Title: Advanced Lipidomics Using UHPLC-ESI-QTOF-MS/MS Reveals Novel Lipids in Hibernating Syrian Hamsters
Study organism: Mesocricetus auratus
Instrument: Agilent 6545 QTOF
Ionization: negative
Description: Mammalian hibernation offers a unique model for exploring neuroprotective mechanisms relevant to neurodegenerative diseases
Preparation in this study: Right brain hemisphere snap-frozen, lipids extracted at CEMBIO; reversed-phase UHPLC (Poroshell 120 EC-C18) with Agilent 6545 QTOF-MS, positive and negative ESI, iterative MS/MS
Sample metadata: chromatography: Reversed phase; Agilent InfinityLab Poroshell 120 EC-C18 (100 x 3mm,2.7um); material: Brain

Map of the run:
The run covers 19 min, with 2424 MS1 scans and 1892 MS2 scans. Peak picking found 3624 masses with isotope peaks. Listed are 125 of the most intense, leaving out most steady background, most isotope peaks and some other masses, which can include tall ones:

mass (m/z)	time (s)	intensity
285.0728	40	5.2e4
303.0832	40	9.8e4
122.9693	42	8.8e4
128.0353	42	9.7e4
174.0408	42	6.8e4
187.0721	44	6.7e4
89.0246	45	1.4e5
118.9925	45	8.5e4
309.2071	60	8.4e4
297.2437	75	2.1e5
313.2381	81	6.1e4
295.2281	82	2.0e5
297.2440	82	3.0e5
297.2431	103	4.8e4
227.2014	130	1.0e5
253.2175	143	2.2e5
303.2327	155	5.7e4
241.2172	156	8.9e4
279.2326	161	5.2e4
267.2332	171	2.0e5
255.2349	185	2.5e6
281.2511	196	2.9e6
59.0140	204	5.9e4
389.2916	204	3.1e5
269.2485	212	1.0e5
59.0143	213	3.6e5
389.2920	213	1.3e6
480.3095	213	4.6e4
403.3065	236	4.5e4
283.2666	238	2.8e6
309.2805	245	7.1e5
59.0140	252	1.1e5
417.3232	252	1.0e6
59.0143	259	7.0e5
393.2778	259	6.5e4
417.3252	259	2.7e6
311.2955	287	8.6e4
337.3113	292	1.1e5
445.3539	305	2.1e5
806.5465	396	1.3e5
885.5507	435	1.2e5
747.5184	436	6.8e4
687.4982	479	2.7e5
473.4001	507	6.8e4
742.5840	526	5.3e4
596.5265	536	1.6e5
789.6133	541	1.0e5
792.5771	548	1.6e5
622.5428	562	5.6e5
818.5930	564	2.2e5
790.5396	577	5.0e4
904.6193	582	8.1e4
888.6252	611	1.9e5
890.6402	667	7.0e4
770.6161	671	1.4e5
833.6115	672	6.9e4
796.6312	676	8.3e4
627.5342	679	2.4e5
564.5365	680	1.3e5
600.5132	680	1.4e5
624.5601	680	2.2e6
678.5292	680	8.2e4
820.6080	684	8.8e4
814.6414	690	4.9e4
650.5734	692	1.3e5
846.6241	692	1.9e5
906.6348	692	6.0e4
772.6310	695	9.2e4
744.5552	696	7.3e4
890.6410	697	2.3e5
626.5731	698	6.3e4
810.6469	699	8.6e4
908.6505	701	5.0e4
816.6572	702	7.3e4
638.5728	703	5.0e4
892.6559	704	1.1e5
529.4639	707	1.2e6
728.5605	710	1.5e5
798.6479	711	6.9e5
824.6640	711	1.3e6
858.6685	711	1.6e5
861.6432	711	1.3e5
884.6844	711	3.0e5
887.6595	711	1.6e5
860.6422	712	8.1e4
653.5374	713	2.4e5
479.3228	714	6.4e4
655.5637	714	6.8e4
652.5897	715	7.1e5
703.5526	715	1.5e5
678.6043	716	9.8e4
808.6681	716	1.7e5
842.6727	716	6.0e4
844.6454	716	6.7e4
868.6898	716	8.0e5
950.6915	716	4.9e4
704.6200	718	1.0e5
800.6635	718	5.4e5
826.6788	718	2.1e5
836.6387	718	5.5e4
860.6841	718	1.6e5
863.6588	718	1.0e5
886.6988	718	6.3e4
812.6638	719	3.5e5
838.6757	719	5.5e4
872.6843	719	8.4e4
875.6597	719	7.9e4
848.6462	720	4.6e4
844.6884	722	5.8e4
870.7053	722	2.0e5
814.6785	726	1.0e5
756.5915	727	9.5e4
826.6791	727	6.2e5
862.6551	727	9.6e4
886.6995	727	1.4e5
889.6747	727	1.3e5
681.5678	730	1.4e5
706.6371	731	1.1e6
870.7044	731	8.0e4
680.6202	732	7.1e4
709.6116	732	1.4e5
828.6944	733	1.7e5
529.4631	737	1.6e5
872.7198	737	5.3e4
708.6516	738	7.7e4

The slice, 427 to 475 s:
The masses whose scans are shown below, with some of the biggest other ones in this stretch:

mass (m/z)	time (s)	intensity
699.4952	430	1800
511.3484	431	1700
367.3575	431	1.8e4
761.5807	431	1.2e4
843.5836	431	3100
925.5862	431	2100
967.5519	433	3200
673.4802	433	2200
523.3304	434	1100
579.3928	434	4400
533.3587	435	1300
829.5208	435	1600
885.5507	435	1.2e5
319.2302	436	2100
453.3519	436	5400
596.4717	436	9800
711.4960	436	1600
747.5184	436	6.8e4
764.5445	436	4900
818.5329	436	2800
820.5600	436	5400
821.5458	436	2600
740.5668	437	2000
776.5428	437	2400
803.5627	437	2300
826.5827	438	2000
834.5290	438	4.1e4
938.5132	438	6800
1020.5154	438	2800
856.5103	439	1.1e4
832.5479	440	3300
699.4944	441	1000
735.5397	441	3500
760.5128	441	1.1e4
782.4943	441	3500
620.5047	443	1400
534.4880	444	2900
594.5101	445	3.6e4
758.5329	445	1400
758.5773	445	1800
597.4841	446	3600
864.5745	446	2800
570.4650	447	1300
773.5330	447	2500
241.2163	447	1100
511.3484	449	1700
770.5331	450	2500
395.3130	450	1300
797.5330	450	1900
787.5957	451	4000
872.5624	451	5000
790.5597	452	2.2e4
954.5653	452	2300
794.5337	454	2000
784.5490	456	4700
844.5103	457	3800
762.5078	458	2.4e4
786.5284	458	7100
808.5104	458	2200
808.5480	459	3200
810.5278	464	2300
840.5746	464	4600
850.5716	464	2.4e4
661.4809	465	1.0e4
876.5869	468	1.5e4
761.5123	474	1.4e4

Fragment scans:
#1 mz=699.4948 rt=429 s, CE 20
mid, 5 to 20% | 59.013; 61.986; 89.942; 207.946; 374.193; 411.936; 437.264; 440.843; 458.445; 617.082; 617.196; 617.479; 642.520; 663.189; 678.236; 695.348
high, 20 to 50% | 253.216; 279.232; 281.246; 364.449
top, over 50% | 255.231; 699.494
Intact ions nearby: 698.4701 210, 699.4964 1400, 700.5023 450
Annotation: Best ion formula, uncertain: C39H72O8P-. (p = 0.57).
Peak assignments:
59.013: C2H3O2-
253.216: C16H29O2-
255.231: C16H31O2-
279.232: C18H31O2-
281.246: C18H33O2-
437.264: C21H42O7P-
699.494: C39H72O8P- (precursor)

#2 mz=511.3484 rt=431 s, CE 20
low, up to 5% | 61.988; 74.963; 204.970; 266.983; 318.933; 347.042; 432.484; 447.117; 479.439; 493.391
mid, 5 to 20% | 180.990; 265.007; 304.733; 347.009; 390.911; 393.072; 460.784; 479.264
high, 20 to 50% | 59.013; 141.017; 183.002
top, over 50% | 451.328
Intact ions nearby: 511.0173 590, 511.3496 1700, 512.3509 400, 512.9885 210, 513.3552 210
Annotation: Neutral losses: C2H4O2 to 451.328. No confident formula. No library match.

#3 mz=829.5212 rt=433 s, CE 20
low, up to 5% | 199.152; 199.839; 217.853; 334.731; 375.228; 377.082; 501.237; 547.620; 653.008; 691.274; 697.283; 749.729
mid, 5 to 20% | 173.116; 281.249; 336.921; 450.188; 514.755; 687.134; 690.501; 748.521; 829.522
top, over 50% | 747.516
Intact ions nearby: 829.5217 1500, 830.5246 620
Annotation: Best ion formula, uncertain: C44H78O12P-.
Peak assignments:
173.116: C9H17O3-
281.249: C18H33O2-
747.516: C40H76O10P- (loss of C4H2O2)
829.522: C44H78O12P- (precursor)

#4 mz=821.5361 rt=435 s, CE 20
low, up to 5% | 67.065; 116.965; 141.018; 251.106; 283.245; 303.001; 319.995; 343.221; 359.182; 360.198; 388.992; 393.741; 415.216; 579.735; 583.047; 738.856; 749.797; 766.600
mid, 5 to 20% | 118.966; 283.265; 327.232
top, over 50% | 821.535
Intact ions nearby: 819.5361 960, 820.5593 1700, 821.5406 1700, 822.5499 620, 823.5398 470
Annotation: Best ion formula, uncertain: C46H78O10P-.

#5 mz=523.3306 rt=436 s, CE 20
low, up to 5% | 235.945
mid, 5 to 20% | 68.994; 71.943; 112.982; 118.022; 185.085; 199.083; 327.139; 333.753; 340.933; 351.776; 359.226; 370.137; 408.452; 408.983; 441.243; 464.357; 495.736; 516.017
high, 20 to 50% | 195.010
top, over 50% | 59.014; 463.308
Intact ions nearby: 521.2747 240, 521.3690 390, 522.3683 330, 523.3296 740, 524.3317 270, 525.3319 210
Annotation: Neutral losses: C2H4O2 to 463.308. No confident formula. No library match.

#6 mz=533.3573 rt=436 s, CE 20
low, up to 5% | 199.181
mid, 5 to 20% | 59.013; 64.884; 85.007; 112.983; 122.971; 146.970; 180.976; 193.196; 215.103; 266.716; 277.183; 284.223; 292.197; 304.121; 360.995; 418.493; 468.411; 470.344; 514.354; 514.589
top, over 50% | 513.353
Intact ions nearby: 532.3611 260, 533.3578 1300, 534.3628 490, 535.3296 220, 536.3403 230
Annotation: Neutral losses: HF to 513.353. No confident formula. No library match.

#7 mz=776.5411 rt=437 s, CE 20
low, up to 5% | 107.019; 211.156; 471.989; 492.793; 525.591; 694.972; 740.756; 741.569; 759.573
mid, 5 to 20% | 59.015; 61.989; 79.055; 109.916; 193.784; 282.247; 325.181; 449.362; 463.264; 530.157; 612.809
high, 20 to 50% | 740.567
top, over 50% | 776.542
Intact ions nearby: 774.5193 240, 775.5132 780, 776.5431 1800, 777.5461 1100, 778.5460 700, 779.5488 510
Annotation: Neutral losses: HCl to 740.567. No confident formula. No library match.

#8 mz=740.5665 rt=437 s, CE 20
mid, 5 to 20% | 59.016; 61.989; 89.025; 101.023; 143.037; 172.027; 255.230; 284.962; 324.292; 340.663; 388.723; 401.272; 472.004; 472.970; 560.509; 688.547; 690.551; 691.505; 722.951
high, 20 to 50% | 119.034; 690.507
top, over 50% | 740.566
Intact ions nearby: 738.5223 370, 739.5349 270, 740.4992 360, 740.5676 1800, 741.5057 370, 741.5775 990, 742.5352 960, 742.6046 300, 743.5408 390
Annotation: Best ion formula, uncertain: C42H78NO9-. (p = 0.57).
Peak assignments:
89.025: C3H5O3-
101.023: C4H5O3-
119.034: C4H7O4-
172.027: C6H6NO5-
255.230: C16H31O2-
324.292: C20H38NO2-
401.272: C25H37O4-
560.509: C36H66NO3-
690.551: C38H76NO9- (loss of C4H2)
740.566: C42H78NO9- (precursor)

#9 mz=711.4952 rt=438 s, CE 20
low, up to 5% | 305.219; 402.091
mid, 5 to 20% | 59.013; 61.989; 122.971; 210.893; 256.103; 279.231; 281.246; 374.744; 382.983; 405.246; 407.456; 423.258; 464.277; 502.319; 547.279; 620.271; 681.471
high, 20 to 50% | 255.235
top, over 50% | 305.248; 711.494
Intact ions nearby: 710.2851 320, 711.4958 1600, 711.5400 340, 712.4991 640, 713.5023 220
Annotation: Ion C40H72O8P-, likely [M-H]- of C40H73O8P; structure open. (p = 0.89). Likely class: Glycerophospholipids.
Peak assignments:
59.013: C2H3O2-
255.235: C16H31O2-
279.231: C18H31O2-
281.246: C18H33O2-
305.248: C20H33O2-
711.494: C40H72O8P- (precursor)

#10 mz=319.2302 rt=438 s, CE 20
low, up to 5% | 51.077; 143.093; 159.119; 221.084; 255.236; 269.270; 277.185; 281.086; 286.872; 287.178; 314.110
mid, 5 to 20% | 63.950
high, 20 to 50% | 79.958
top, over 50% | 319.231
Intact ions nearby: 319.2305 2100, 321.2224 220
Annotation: Ranked ion formulas (unconfirmed): C17H35O3S- 0.11. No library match.

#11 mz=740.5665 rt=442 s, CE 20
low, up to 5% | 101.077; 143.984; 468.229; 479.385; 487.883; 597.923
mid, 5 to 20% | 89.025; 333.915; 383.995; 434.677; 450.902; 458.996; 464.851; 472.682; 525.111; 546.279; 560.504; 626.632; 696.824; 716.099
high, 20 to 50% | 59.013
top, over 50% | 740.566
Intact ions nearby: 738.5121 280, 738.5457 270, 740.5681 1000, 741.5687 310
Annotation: Neutral losses: C6H12O6 to 560.504. No confident formula. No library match.

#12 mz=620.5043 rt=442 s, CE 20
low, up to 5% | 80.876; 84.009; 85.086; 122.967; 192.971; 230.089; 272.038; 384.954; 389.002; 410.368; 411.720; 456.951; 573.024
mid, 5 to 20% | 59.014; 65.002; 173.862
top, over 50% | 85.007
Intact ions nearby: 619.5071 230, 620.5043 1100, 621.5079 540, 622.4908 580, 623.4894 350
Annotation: Ranked ion formulas (unconfirmed): C34H71NO6P- 0.53. Under C34H71NO6P-: fragments: 85.007 H6O3P-, 65.002 C4HO-, 59.014 C2H3O2-. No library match.

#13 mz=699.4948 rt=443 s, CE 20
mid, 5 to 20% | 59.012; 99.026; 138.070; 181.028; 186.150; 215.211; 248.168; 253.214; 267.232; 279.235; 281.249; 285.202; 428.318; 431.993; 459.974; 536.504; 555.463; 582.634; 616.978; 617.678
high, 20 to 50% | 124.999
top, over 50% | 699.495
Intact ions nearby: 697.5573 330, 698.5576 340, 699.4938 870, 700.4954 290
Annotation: Best ion formula, uncertain: C39H72O8P-.

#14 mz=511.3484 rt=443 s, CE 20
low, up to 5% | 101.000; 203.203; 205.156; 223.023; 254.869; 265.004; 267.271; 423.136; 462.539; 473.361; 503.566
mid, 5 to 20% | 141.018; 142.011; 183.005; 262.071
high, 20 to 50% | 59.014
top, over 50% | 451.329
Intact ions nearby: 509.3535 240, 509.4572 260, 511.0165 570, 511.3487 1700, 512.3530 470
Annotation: Neutral losses: C2H4O2 to 451.329. Ranked ion formulas (unconfirmed): C26H47N4O6- 0.09. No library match.

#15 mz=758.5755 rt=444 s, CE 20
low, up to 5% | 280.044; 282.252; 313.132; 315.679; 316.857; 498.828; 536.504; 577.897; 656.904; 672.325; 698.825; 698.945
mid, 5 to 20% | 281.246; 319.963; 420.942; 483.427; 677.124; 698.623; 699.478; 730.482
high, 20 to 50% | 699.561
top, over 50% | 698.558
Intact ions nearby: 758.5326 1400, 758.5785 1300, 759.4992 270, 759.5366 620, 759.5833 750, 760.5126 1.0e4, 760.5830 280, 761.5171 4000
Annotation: Neutral losses: C2H4O2 to 698.558. Ranked ion formulas (unconfirmed): C42H81NO8P- 0.33. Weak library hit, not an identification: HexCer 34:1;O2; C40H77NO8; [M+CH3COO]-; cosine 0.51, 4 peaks. The spectrum may be mixed.

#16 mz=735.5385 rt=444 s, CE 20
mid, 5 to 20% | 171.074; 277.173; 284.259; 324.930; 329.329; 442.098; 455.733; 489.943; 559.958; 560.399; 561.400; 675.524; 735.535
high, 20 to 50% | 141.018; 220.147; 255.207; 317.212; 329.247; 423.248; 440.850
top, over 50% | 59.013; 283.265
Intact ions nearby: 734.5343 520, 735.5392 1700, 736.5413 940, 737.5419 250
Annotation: No confident formula. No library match.

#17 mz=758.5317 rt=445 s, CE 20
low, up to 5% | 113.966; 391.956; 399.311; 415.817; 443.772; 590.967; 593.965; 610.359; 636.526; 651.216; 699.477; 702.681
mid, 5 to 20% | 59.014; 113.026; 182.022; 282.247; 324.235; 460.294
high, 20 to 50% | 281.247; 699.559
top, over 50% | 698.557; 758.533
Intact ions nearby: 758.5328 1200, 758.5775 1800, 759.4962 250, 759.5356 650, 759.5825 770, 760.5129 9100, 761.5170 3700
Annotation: Ranked ion formulas (unconfirmed): C41H77NO9P- 0.45. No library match. The spectrum may be mixed.

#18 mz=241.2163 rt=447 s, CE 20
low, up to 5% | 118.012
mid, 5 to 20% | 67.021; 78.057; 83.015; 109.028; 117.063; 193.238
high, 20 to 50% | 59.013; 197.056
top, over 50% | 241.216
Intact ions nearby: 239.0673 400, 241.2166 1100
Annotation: No confident formula. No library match.

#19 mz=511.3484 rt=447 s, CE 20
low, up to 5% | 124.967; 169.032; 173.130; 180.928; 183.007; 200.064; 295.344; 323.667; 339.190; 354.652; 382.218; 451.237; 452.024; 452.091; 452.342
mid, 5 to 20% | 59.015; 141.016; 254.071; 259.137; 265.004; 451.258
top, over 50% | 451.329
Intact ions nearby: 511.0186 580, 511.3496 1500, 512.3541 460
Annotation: Neutral losses: C2H4O2 to 451.329. No confident formula. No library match.

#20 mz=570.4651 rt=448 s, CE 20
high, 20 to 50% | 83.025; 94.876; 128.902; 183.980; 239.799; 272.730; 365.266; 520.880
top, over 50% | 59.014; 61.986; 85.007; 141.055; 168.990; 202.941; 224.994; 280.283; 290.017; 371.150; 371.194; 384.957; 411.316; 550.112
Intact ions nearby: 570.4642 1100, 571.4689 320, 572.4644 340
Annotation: No confident formula. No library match.

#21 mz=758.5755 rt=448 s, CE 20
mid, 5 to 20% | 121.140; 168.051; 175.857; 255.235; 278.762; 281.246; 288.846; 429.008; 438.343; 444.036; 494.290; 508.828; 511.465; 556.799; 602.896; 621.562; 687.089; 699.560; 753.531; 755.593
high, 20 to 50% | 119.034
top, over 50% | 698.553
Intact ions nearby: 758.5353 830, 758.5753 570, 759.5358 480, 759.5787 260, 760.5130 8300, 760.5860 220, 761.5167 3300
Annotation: Neutral losses: C2H4O2 to 698.553. Ranked ion formulas (unconfirmed): C42H81NO8P- 0.47; C42H80NO10- 0.15. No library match. The spectrum may be mixed.

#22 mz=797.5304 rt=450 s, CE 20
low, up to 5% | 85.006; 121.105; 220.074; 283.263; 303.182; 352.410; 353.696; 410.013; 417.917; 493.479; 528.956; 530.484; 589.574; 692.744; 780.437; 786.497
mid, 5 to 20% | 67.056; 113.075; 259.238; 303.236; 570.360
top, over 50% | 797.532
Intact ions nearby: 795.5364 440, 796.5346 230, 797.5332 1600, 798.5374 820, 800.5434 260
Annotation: Best ion formula, uncertain: C44H78O10P-. (p = 0.57). Likely class: Glycerophospholipids.
Peak assignments:
67.056: C5H7-
85.006: H6O3P-
283.263: C18H35O2-
303.182: C15H27O6-
303.236: C20H31O2-
493.479: C36H61-
589.574: C43H73-
797.532: C44H78O10P- (precursor)

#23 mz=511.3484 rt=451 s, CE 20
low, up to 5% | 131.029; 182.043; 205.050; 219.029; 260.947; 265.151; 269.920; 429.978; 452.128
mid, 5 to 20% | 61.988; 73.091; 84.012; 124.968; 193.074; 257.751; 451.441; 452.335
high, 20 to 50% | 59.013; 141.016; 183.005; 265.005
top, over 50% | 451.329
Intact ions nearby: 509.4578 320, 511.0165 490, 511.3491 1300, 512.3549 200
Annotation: Neutral losses: C2H4O2 to 451.329. No confident formula. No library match.

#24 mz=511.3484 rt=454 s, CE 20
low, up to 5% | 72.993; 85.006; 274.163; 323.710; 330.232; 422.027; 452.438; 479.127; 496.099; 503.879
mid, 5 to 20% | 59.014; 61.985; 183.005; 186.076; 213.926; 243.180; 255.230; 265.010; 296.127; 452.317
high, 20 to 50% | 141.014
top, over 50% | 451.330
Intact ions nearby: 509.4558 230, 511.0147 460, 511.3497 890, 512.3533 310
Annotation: Neutral losses: C2H4O2 to 451.330. No confident formula. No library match.

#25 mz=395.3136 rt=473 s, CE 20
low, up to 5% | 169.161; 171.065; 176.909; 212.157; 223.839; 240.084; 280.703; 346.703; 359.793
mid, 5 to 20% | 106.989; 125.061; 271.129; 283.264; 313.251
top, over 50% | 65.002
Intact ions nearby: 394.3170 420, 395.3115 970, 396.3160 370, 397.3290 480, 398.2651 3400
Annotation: Ranked ion formulas (unconfirmed): C24H43O4- 0.45. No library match.

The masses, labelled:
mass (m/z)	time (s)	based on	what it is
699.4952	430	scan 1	tentatively C39H72O8P-
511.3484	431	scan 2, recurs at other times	unknown (perhaps background, or a peak's tail)
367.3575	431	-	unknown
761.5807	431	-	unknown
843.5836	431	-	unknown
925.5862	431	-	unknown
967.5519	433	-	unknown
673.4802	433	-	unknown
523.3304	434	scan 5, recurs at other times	unknown (perhaps background, or a peak's tail)
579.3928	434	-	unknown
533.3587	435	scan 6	unknown
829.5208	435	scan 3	tentatively C44H78O12P-
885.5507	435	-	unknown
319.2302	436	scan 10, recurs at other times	unknown (perhaps background, or a peak's tail)
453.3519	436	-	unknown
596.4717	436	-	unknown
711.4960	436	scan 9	probably C40H73O8P [M-H]-
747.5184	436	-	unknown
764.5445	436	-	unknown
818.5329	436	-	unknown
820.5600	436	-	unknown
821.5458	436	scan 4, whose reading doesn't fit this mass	unknown
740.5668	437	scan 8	tentatively C42H78NO9-, which with 776.5428 and 803.5627 fits [M-H]- of C42H79NO9
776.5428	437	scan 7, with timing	probably [M+Cl]- of the molecule that gives 740.5668 (tentatively C42H79NO9)
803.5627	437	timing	probably [M+NO3]- of the molecule that gives 740.5668 (tentatively C42H79NO9)
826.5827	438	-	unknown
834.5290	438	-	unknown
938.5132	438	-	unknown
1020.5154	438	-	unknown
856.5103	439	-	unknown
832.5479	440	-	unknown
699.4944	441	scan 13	tentatively C39H72O8P-
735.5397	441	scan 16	unknown
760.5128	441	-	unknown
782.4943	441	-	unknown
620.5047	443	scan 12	unknown
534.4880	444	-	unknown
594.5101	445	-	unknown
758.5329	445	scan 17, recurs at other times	unknown (perhaps background, or a peak's tail)
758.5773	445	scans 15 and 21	unknown
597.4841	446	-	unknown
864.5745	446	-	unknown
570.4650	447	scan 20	unknown
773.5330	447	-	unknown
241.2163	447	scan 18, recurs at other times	unknown (perhaps background, or a peak's tail)
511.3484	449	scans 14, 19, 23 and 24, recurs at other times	unknown (perhaps background, or a peak's tail)
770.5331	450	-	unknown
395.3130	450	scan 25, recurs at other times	unknown (perhaps background, or a peak's tail)
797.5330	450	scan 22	tentatively C44H78O10P-
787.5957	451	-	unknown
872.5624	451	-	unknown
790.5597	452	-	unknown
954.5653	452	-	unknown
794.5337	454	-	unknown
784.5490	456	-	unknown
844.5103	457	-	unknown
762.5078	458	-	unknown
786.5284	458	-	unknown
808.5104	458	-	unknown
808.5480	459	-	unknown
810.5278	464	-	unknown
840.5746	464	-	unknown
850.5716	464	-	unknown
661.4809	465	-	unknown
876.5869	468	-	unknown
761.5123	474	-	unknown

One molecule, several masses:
- At 437 s, 3 masses probably come from one molecule, C42H79NO9: 740.5668 [M-H]-, 776.5428 [M+Cl]- and 803.5627 [M+NO3]-.